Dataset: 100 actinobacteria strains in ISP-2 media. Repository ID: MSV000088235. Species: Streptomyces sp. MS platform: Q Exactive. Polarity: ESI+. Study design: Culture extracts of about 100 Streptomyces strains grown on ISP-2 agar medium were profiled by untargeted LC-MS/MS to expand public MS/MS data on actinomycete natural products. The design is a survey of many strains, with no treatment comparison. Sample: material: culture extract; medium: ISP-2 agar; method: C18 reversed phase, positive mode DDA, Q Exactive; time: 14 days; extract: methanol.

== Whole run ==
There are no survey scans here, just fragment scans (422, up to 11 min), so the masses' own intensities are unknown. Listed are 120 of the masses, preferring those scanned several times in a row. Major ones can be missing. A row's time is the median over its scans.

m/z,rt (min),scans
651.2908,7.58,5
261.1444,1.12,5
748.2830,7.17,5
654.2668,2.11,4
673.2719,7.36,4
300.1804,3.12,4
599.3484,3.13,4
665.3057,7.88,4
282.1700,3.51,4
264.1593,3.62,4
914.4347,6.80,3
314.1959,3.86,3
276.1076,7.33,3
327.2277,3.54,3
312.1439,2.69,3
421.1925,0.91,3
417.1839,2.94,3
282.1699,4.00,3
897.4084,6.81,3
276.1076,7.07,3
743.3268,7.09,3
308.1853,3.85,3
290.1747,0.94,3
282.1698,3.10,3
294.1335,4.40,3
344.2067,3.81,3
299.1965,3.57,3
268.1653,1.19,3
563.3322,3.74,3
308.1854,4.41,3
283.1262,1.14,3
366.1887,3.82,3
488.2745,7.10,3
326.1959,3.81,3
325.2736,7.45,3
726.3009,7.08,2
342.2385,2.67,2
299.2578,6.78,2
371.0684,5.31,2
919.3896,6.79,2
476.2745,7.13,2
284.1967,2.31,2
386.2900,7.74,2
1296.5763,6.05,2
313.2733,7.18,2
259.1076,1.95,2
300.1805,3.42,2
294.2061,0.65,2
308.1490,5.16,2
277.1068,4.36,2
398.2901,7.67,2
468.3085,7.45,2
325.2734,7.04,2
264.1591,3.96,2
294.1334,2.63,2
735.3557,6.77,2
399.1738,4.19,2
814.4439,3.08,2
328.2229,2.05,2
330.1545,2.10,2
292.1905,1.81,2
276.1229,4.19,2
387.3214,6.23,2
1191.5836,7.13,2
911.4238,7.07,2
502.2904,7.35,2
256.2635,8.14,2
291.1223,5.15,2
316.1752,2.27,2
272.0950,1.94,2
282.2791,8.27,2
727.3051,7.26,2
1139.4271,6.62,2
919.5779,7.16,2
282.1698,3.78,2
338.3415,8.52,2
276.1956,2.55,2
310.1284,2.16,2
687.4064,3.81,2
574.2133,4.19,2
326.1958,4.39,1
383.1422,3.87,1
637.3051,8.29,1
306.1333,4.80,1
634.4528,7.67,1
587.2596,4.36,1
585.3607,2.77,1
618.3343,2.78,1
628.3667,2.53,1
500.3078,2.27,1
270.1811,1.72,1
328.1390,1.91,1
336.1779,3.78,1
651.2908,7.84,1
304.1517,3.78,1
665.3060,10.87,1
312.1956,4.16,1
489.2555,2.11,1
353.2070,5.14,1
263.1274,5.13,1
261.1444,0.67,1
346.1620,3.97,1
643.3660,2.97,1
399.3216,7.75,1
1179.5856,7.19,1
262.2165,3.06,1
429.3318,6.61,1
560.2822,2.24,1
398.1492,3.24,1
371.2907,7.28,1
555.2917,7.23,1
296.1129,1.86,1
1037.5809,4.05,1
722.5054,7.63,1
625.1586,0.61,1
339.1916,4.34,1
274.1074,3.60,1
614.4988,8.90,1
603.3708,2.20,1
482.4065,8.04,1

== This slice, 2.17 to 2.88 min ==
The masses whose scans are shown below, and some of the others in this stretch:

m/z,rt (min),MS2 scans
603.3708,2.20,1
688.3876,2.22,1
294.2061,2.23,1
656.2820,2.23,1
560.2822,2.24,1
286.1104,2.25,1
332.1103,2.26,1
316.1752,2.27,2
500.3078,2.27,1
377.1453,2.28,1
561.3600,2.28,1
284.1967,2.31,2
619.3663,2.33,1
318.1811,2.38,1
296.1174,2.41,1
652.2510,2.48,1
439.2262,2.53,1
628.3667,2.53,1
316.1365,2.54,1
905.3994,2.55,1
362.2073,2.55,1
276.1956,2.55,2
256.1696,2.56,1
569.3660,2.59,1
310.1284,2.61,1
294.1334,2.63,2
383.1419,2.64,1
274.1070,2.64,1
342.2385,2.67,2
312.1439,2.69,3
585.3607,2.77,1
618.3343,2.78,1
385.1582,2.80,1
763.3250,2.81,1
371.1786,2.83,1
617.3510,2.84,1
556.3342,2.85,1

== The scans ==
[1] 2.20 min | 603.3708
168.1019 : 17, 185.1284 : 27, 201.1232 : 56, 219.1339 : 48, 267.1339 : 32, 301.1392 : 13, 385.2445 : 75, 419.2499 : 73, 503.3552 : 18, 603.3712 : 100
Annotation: Ion C27H51N6O9+, likely [M+H]+ of C27H50N6O9; structure open. (p = 0.99).
Ranked candidates for C27H50N6O9 [M+H]+: NCCCCCNC(=O)CCC(=O)N(O)CCCCCNC(=O)CCC(=O)N(O)CCCCCNC(=O)CCC(=O)O (in silico) (12%); none of these (88%)
Assigned peaks: 168.1019 C9H14NO2+; 185.1284 C9H17N2O2+; 201.1232 C9H17N2O3+; 219.1339 C9H19N2O4+; 267.1339 C13H19N2O4+; 301.1392 C13H21N2O6+; 419.2499 C18H35N4O7+; 503.3552 C23H47N6O6+; 603.3712 C27H51N6O9+ precursor

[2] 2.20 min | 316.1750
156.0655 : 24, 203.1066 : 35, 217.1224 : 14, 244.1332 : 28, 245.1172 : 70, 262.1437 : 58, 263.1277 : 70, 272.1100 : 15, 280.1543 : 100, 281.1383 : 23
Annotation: Ion C15H26NO6+, likely [M+H]+ of C15H25NO6; structure open. (p = 0.94).
Assigned peaks: 156.0655 C7H10NO3+; 203.1066 C13H15O2+; 217.1224 C14H17O2+; 244.1332 C15H18NO2+; 245.1172 C15H17O3+; 262.1437 C15H20NO3+; 263.1277 C15H19O4+; 280.1543 C15H22NO4+; 281.1383 C15H21O5+

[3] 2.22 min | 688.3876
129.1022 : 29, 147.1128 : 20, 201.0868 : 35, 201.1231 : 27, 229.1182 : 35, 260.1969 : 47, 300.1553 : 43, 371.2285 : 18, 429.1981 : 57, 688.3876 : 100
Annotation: Best ion formula, uncertain: C30H54N7O11+. (p = 0.80).
Ranked candidates for C30H53N7O11 [M+H]+: CC(C)CC(N)C(=O)NC(CCC(=O)O)C(=O)NC(C)C(=O)NC(CC(=O)O)C(=O)NC(CC(C)C)C(=O)NC(CCCCN)C(=O)O (in silico) (5%); CC(C)CC(NC(=O)CN)C(=O)NC(CCC(=O)O)C(=O)NC(CCC(=O)O)C(=O)NC(CC(C)C)C(=O)NC(CCCCN)C(=O)O (in silico) (5%); none of these (90%)
Assigned peaks: 129.1022 C6H13N2O+; 147.1128 C6H15N2O2+; 201.0868 C8H13N2O4+; 201.1231 C9H17N2O3+; 229.1182 C10H17N2O4+; 260.1969 C12H26N3O3+; 300.1553 C13H22N3O5+; 429.1981 C18H29N4O8+; 688.3876 C30H54N7O11+ precursor

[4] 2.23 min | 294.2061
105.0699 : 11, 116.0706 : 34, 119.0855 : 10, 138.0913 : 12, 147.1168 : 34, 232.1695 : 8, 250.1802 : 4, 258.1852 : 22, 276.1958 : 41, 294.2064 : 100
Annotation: The ion is C17H28NO3+. (p = 1.00).
Assigned peaks: 105.0699 C8H9+; 116.0706 C5H10NO2+; 119.0855 C9H11+; 138.0913 C8H12NO+; 147.1168 C11H15+; 232.1695 C15H22NO+; 250.1802 C15H24NO2+; 258.1852 C17H24NO+; 276.1958 C17H26NO2+; 294.2064 C17H28NO3+ precursor

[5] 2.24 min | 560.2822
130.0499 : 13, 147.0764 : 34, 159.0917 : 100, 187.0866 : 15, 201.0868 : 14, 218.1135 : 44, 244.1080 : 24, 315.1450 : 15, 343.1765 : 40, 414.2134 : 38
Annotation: Ion C26H38N7O7+, likely [M+H]+ of C26H37N7O7; structure open. (p = 0.77). Likely class: Polypeptides.
Ranked candidates for C26H37N7O7 [M+H]+: CC(NC(=O)C(Cc1c[nH]c2ccccc12)NC(=O)CNC(=O)C(N)C(C)C)C(=O)NC(CCC(N)=O)C(=O)O (in silico) (10%); none of these (90%)
Assigned peaks: 130.0499 C5H8NO3+; 147.0764 C5H11N2O3+; 159.0917 C10H11N2+; 187.0866 C11H11N2O+; 201.0868 C8H13N2O4+; 218.1135 C8H16N3O4+; 244.1080 C13H14N3O2+; 315.1450 C16H19N4O3+; 343.1765 C18H23N4O3+; 414.2134 C21H28N5O4+

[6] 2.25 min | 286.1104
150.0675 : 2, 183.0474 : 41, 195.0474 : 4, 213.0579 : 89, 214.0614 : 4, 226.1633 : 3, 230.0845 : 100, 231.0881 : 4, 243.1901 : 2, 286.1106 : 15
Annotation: Ion C13H20NO4S+, likely [M+H]+ of C13H19NO4S; structure open. (p = 0.75).
Assigned peaks: 183.0474 C9H11O2S+; 195.0474 C10H11O2S+; 213.0579 C10H13O3S+; 230.0845 C10H16NO3S+; 286.1106 C13H20NO4S+ precursor

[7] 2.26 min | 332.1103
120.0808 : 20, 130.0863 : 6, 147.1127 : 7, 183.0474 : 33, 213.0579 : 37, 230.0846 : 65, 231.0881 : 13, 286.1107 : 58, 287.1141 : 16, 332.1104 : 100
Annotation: The ion is C15H19NNaO6+. Another ion of the same compound would help confirm this. Much of the strong signal is not assigned to this ion.

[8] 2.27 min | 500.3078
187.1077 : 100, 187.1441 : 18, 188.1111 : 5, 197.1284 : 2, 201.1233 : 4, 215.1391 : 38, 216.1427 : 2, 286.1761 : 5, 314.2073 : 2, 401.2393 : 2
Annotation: Ion C23H42N5O7+, likely [M+H]+ of C23H41N5O7; structure open. This scan alone may not settle the call. (p = 0.79).
Assigned peaks: 187.1077 C8H15N2O3+; 187.1441 C9H19N2O2+; 201.1233 C9H17N2O3+; 215.1391 C10H19N2O3+; 286.1761 C13H24N3O4+

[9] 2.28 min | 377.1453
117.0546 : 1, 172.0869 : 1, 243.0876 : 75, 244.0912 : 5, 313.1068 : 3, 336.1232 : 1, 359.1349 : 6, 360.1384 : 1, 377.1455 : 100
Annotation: [M+H]+ of C17H20N4O6, probably Riboflavin, Cc1cc2nc3c(=O)[nH]c(=O)nc-3n(CC(O)C(O)C(O)CO)c2cc1C. (p = 0.90). Likely class: Pteridines and derivatives.
Ranked candidates for C17H20N4O6 [M+H]+: Riboflavin, Cc1cc2nc3c(=O)[nH]c(=O)nc-3n(CC(O)C(O)C(O)CO)c2cc1C (90%); none of these (10%)
Assigned peaks: 243.0876 C12H11N4O2+ (*n1c2nc(=O)[nH]c(=O)c-2nc2cc(C)c(C)cc21); 359.1349 C17H19N4O5+; 377.1455 C17H21N4O6+ precursor

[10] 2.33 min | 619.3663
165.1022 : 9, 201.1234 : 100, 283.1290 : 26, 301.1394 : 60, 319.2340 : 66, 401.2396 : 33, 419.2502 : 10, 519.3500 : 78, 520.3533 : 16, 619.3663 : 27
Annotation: Likely Desferrioxamine G1, NCCCCCN(O)C(=O)CCC(O)=NCCCCCN(O)C(=O)CCC(O)=NCCCCCN(O)C(=O)CCC(=O)O or a close isomer (C27H50N6O10, [M+H]+). (p = 0.78).
Ranked candidates for C27H50N6O10 [M+H]+: Desferrioxamine G1, NCCCCCN(O)C(=O)CCC(O)=NCCCCCN(O)C(=O)CCC(O)=NCCCCCN(O)C(=O)CCC(=O)O (48%); none of these (52%)
Assigned peaks: 165.1022 C9H13N2O+; 201.1234 C9H17N2O3+; 283.1290 C13H19N2O5+; 301.1394 C13H21N2O6+; 319.2340 C14H31N4O4+; 419.2502 C18H35N4O7+; 519.3500 C23H47N6O7+; 619.3663 C27H51N6O10+ precursor

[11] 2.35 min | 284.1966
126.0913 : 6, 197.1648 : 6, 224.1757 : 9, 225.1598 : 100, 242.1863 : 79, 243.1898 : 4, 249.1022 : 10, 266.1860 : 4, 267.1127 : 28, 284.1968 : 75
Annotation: Ion C14H26N3O3+, likely [M+H]+ of C14H25N3O3; structure open. (p = 0.71).
Ranked candidates for C14H25N3O3 [M+H]+: CC(=O)NCCCCC1NC(=O)C(CC(C)C)NC1=O (in silico) (13%); none of these (87%)
Assigned peaks: 126.0913 C7H12NO+; 197.1648 C11H21N2O+; 224.1757 C12H22N3O+; 225.1598 C12H21N2O2+; 242.1863 C12H24N3O2+; 266.1860 C14H24N3O2+; 284.1968 C14H26N3O3+ precursor

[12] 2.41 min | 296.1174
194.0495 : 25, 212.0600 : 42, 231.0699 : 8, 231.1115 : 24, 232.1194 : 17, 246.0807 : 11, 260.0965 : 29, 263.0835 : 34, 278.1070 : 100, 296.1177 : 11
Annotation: Best ion formula, uncertain: C12H18N5O2S+. (p = 0.81).
Assigned peaks: 194.0495 C7H8N5S+; 212.0600 C7H10N5OS+; 231.0699 C11H11N4S+; 231.1115 C11H13N5O+•; 232.1194 C11H14N5O+; 246.0807 C11H12N5S+; 260.0965 C12H14N5S+; 263.0835 C11H13N5OS+•; 278.1070 C12H16N5OS+; 296.1177 C12H18N5O2S+ precursor

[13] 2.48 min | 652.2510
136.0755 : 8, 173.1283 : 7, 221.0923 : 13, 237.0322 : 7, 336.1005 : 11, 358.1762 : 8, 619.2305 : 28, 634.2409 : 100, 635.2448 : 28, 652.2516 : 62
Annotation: Best ion formula, uncertain: C36H39NNaO9+. (p = 0.51).
Assigned peaks: 136.0755 C8H10NO+; 634.2409 C36H37NNaO8+; 652.2516 C36H39NNaO9+ precursor

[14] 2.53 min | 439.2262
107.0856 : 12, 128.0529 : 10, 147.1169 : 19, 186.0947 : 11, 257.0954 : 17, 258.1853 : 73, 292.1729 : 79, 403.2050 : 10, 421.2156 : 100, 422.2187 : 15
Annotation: Ion C22H35N2O5S+, likely [M+H]+ of C22H34N2O5S; structure open. (p = 0.73).
Assigned peaks: 107.0856 C8H11+; 128.0529 C6H10NS+; 147.1169 C11H15+; 186.0947 C9H16NOS+; 257.0954 C11H17N2O3S+; 258.1853 C17H24NO+; 292.1729 C17H26NOS+; 403.2050 C22H31N2O3S+; 421.2156 C22H33N2O4S+

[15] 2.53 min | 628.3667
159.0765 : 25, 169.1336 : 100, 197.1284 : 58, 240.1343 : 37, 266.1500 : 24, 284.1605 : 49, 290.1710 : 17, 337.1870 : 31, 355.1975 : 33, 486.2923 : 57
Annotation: Best ion formula, uncertain: C28H50N7O9+. Another ion of the same compound would help confirm this. (p = 0.54).
Assigned peaks: 159.0765 C6H11N2O3+; 169.1336 C9H17N2O+; 197.1284 C10H17N2O2+; 240.1343 C11H18N3O3+; 266.1500 C13H20N3O3+; 284.1605 C13H22N3O4+; 290.1710 C12H24N3O5+; 337.1870 C16H25N4O4+; 486.2923 C22H40N5O7+

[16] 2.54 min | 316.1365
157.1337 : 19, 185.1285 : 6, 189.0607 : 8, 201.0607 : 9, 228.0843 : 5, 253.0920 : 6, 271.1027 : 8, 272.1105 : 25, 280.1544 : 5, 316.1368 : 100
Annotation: By mass alone: 157.1337 C8H17N2O+.

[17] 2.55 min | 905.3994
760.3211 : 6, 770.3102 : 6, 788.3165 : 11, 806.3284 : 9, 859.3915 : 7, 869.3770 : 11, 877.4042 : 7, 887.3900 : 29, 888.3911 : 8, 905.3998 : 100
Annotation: Neutral losses: H2O to 887.3900, CO to 877.4042, 2 H2O to 869.3770, CH2O2 to 859.3915.

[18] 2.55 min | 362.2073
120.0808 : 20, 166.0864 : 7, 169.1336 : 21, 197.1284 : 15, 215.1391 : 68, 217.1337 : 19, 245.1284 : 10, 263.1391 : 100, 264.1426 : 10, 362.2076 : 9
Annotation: Ion C19H28N3O4+, likely [M+H]+ of C19H27N3O4; structure open. (p = 0.95).
Ranked candidates for C19H27N3O4 [M+H]+: Val-Pro-Phe, CC(C)C(N)C(=O)N1CCCC1C(=O)NC(Cc1ccccc1)C(=O)O (49%); Val-Phe-Pro, CC(C)C(N)C(=O)NC(Cc1ccccc1)C(=O)N1CCCC1C(=O)O (4%); Phe-Pro-Val, CC(C)C(NC(=O)C1CCCN1C(=O)C(N)Cc1ccccc1)C(=O)O (4%); none of these (43%)
Assigned peaks: 120.0808 C8H10N+; 166.0864 C9H12NO2+; 169.1336 C9H17N2O+; 197.1284 C10H17N2O2+; 215.1391 C10H19N2O3+; 217.1337 C13H17N2O+; 245.1284 C14H17N2O2+; 263.1391 C14H19N2O3+; 362.2076 C19H28N3O4+ precursor

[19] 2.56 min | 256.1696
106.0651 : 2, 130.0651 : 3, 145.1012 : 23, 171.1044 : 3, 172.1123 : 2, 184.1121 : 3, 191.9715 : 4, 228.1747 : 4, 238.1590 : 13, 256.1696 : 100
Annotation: The ion is C17H22NO+. (p = 1.00).
Assigned peaks: 106.0651 C7H8N+; 130.0651 C9H8N+; 145.1012 C11H13+; 171.1044 C12H13N+•; 172.1123 C12H14N+; 184.1121 C13H14N+; 228.1747 C16H22N+; 238.1590 C17H20N+; 256.1696 C17H22NO+ precursor

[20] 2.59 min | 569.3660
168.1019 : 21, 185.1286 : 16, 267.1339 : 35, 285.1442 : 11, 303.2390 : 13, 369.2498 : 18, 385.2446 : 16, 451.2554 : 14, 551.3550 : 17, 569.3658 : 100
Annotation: Ion C27H49N6O7+, likely [M+H]+ of C27H48N6O7; structure open. (p = 0.94).
Assigned peaks: 168.1019 C9H14NO2+; 185.1286 C9H17N2O2+; 267.1339 C13H19N2O4+; 285.1442 C13H21N2O5+; 303.2390 C14H31N4O3+; 369.2498 C18H33N4O4+; 385.2446 C18H33N4O5+; 451.2554 C22H35N4O6+; 551.3550 C27H47N6O6+; 569.3658 C27H49N6O7+ precursor

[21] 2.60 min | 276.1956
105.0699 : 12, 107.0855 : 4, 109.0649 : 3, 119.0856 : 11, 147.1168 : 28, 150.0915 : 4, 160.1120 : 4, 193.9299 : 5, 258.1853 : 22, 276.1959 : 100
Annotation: The ion is C17H26NO2+. (p = 1.00).
Assigned peaks: 105.0699 C8H9+; 107.0855 C8H11+; 109.0649 C7H9O+; 119.0856 C9H11+; 147.1168 C11H15+; 150.0915 C9H12NO+; 160.1120 C11H14N+; 258.1853 C17H24NO+; 276.1959 C17H26NO2+ precursor

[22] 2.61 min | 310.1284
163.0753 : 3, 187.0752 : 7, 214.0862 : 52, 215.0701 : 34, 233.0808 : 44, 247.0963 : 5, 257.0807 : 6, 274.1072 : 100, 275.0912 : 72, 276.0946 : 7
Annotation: The ion is C15H20NO6+. (p = 1.00).
Assigned peaks: 187.0752 C12H11O2+; 214.0862 C13H12NO2+; 215.0701 C13H11O3+; 233.0808 C13H13O4+; 247.0963 C14H15O4+; 257.0807 C15H13O4+; 274.1072 C15H16NO4+; 275.0912 C15H15O5+

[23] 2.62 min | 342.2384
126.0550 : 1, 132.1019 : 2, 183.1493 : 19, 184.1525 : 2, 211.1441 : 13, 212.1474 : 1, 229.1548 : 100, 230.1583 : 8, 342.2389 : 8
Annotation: C17H31N3O4, seen as [M+H]+. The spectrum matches diprotin A, CCC(C)C(N)C(=O)N1CCCC1C(=O)NC(C(=O)O)C(C)CC (MSI level 2). No standard was run, so an isomer is possible. (Organic acids and derivatives / Carboxylic acids and derivatives).
Assigned peaks: 126.0550 C6H8NO2+; 132.1019 C6H14NO2+; 183.1493 C10H19N2O+; 211.1441 C11H19N2O2+; 229.1548 C11H21N2O3+; 342.2389 C17H32N3O4+ precursor

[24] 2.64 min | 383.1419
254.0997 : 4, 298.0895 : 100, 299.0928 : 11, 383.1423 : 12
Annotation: Best ion formula, uncertain: C21H23N2O3S+. (p = 0.60).
Assigned peaks: 254.0997 C16H16NS+; 298.0895 C17H16NO2S+; 383.1423 C21H23N2O3S+ precursor

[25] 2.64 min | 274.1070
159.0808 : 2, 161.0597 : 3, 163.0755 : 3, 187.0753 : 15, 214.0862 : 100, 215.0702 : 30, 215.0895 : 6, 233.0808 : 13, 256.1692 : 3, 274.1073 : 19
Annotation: The ion is C15H16NO4+. (p = 0.99).
Assigned peaks: 187.0753 C12H11O2+; 214.0862 C13H12NO2+; 215.0702 C13H11O3+; 233.0808 C13H13O4+; 274.1073 C15H16NO4+ precursor

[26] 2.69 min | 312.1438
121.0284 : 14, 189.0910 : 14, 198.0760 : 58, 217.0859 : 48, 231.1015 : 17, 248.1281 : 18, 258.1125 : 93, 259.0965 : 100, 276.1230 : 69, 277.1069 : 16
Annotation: The ion is C15H22NO6+. (p = 1.00).
Assigned peaks: 121.0284 C7H5O2+; 189.0910 C12H13O2+; 198.0760 C9H12NO4+; 217.0859 C13H13O3+; 231.1015 C14H15O3+; 248.1281 C14H18NO3+; 258.1125 C15H16NO3+; 259.0965 C15H15O4+; 276.1230 C15H18NO4+; 277.1069 C15H17O5+

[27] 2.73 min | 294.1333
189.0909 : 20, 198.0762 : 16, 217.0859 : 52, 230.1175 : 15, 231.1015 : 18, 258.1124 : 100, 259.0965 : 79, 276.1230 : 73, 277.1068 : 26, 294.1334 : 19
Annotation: The ion is C15H20NO5+. (p = 1.00).
Assigned peaks: 189.0909 C12H13O2+; 198.0762 C9H12NO4+; 217.0859 C13H13O3+; 230.1175 C14H16NO2+; 231.1015 C14H15O3+; 258.1124 C15H16NO3+; 259.0965 C15H15O4+; 276.1230 C15H18NO4+; 277.1068 C15H17O5+; 294.1334 C15H20NO5+ precursor

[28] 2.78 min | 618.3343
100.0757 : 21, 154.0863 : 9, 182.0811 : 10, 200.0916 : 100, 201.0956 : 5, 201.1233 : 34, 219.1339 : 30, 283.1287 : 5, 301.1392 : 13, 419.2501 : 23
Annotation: Ion C27H48N5O11+, likely [M+H]+ of C27H47N5O11; structure open. (p = 0.97). Likely class: Fatty Acyls.
Assigned peaks: 100.0757 C5H10NO+; 154.0863 C8H12NO2+; 182.0811 C9H12NO3+; 200.0916 C9H14NO4+; 201.1233 C9H17N2O3+; 219.1339 C9H19N2O4+; 283.1287 C13H19N2O5+; 301.1392 C13H21N2O6+; 419.2501 C18H35N4O7+

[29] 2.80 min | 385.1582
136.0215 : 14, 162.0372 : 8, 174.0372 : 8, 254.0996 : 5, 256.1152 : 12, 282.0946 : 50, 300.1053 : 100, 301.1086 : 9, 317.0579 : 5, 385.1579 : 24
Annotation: Neutral losses: C5H7NO3 to 256.1152. Tentative formulas, best first: C21H25N2O3S+, score 0.75. Top candidate: [M+H]+ of C21H24N2O3S. Under C21H25N2O3S+: fragments: 300.1053 C17H18NO2S+, 282.0946 C17H16NOS+, 256.1152 C16H18NS+, 254.0996 C16H16NS+, 174.0372 C10H8NS+, 162.0372 C9H8NS+, 136.0215 C7H6NS+.

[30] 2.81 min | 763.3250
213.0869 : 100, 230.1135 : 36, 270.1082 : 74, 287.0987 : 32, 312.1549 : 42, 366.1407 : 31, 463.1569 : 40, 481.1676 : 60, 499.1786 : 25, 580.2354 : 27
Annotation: Unassigned.

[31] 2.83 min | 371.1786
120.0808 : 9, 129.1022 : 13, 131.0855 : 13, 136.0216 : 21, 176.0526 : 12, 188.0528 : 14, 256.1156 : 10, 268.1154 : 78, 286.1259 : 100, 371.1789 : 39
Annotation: Ion C21H27N2O2S+, likely [M+H]+ of C21H26N2O2S; structure open. (p = 0.77).
Assigned peaks: 120.0808 C8H10N+; 129.1022 C6H13N2O+; 131.0855 C10H11+; 136.0216 C7H6NS+; 176.0526 C10H10NS+; 188.0528 C11H10NS+; 256.1156 C16H18NS+; 268.1154 C17H18NS+; 286.1259 C17H20NOS+; 371.1789 C21H27N2O2S+ precursor

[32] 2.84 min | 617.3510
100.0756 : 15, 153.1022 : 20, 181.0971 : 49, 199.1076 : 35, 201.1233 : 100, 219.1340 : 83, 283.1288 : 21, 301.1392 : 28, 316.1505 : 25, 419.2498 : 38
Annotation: [M+H]+ of C27H48N6O10; a weak lead is O=C1CCC(=O)N(O)CCCCCNC(=O)CCC(=O)N(O)CCCCCN(O)C(=O)CCC(=O)N(O)CCCCCN1 or something close to it. (p = 0.52).
Assigned peaks: 100.0756 C5H10NO+; 153.1022 C8H13N2O+; 181.0971 C9H13N2O2+; 199.1076 C9H15N2O3+; 201.1233 C9H17N2O3+; 219.1340 C9H19N2O4+; 283.1288 C13H19N2O5+; 301.1392 C13H21N2O6+; 316.1505 C13H22N3O6+; 419.2498 C18H35N4O7+

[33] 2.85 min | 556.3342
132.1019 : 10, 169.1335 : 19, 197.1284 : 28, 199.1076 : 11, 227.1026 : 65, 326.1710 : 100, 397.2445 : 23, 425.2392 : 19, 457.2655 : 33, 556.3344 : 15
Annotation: Ion C26H46N5O8+, likely [M+H]+ of C26H45N5O8; structure open. (p = 0.99).
Ranked candidates for C26H45N5O8 [M+H]+: CC(C)CC(NC(=O)C(NC(=O)C(CCC(=O)O)NC(=O)C1CCCN1C(=O)C(N)C(C)C)C(C)C)C(=O)O (in silico) (9%); CCC(C)C(NC(=O)C(NC(=O)C(CCC(=O)O)NC(=O)C1CCCN1C(=O)C(N)C(C)C)C(C)C)C(=O)O (in silico) (6%); none of these (85%)
Assigned peaks: 132.1019 C6H14NO2+; 169.1335 C9H17N2O+; 197.1284 C10H17N2O2+; 199.1076 C9H15N2O3+; 227.1026 C10H15N2O4+; 326.1710 C15H24N3O5+; 397.2445 C19H33N4O5+; 425.2392 C20H33N4O6+; 457.2655 C21H37N4O7+; 556.3344 C26H46N5O8+ precursor

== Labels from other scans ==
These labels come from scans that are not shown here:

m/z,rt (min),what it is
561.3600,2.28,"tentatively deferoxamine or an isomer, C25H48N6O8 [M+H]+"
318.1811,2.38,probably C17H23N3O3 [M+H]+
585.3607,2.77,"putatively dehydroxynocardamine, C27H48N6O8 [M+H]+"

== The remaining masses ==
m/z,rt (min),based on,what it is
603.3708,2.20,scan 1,probably C27H50N6O9 [M+H]+
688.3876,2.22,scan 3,tentatively C30H54N7O11+
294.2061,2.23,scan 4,C17H28NO3+
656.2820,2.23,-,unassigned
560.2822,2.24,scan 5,probably C26H37N7O7 [M+H]+
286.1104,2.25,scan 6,probably C13H19NO4S [M+H]+
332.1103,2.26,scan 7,probably C15H19NNaO6+ (the spectrum may be mixed)
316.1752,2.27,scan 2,probably C15H25NO6 [M+H]+
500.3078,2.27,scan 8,probably C23H41N5O7 [M+H]+
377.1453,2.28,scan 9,"likely Riboflavin, C17H20N4O6 [M+H]+"
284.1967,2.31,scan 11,probably C14H25N3O3 [M+H]+
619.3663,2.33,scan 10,"likely Desferrioxamine G1 or an isomer, C27H50N6O10 [M+H]+"
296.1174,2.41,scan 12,tentatively C12H18N5O2S+
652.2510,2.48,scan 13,tentatively C36H39NNaO9+
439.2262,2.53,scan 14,probably C22H34N2O5S [M+H]+
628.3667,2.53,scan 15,tentatively C28H50N7O9+
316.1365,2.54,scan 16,unassigned
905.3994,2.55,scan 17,unassigned
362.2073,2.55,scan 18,probably C19H27N3O4 [M+H]+
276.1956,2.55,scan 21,C17H26NO2+
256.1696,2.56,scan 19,C17H22NO+
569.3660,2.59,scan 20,probably C27H48N6O7 [M+H]+
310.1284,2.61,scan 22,C15H20NO6+
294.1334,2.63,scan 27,C15H20NO5+
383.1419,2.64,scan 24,tentatively C21H23N2O3S+
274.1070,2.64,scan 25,C15H16NO4+
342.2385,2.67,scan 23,"putatively diprotin A or an isomer, C17H31N3O4 [M+H]+"
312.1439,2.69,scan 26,C15H22NO6+
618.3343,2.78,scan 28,probably C27H47N5O11 [M+H]+
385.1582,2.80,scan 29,unassigned
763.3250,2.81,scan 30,unassigned
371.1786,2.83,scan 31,probably C21H26N2O2S [M+H]+
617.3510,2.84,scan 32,"tentatively O=C1CCC(=O)N(O)CCCCCNC(=O)CCC(=O)N(O)CCCCCN(O)C(=O)CCC(=O)N(O)CCCCCN1 or an isomer, C27H48N6O10 [M+H]+"
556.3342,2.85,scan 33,probably C26H45N5O8 [M+H]+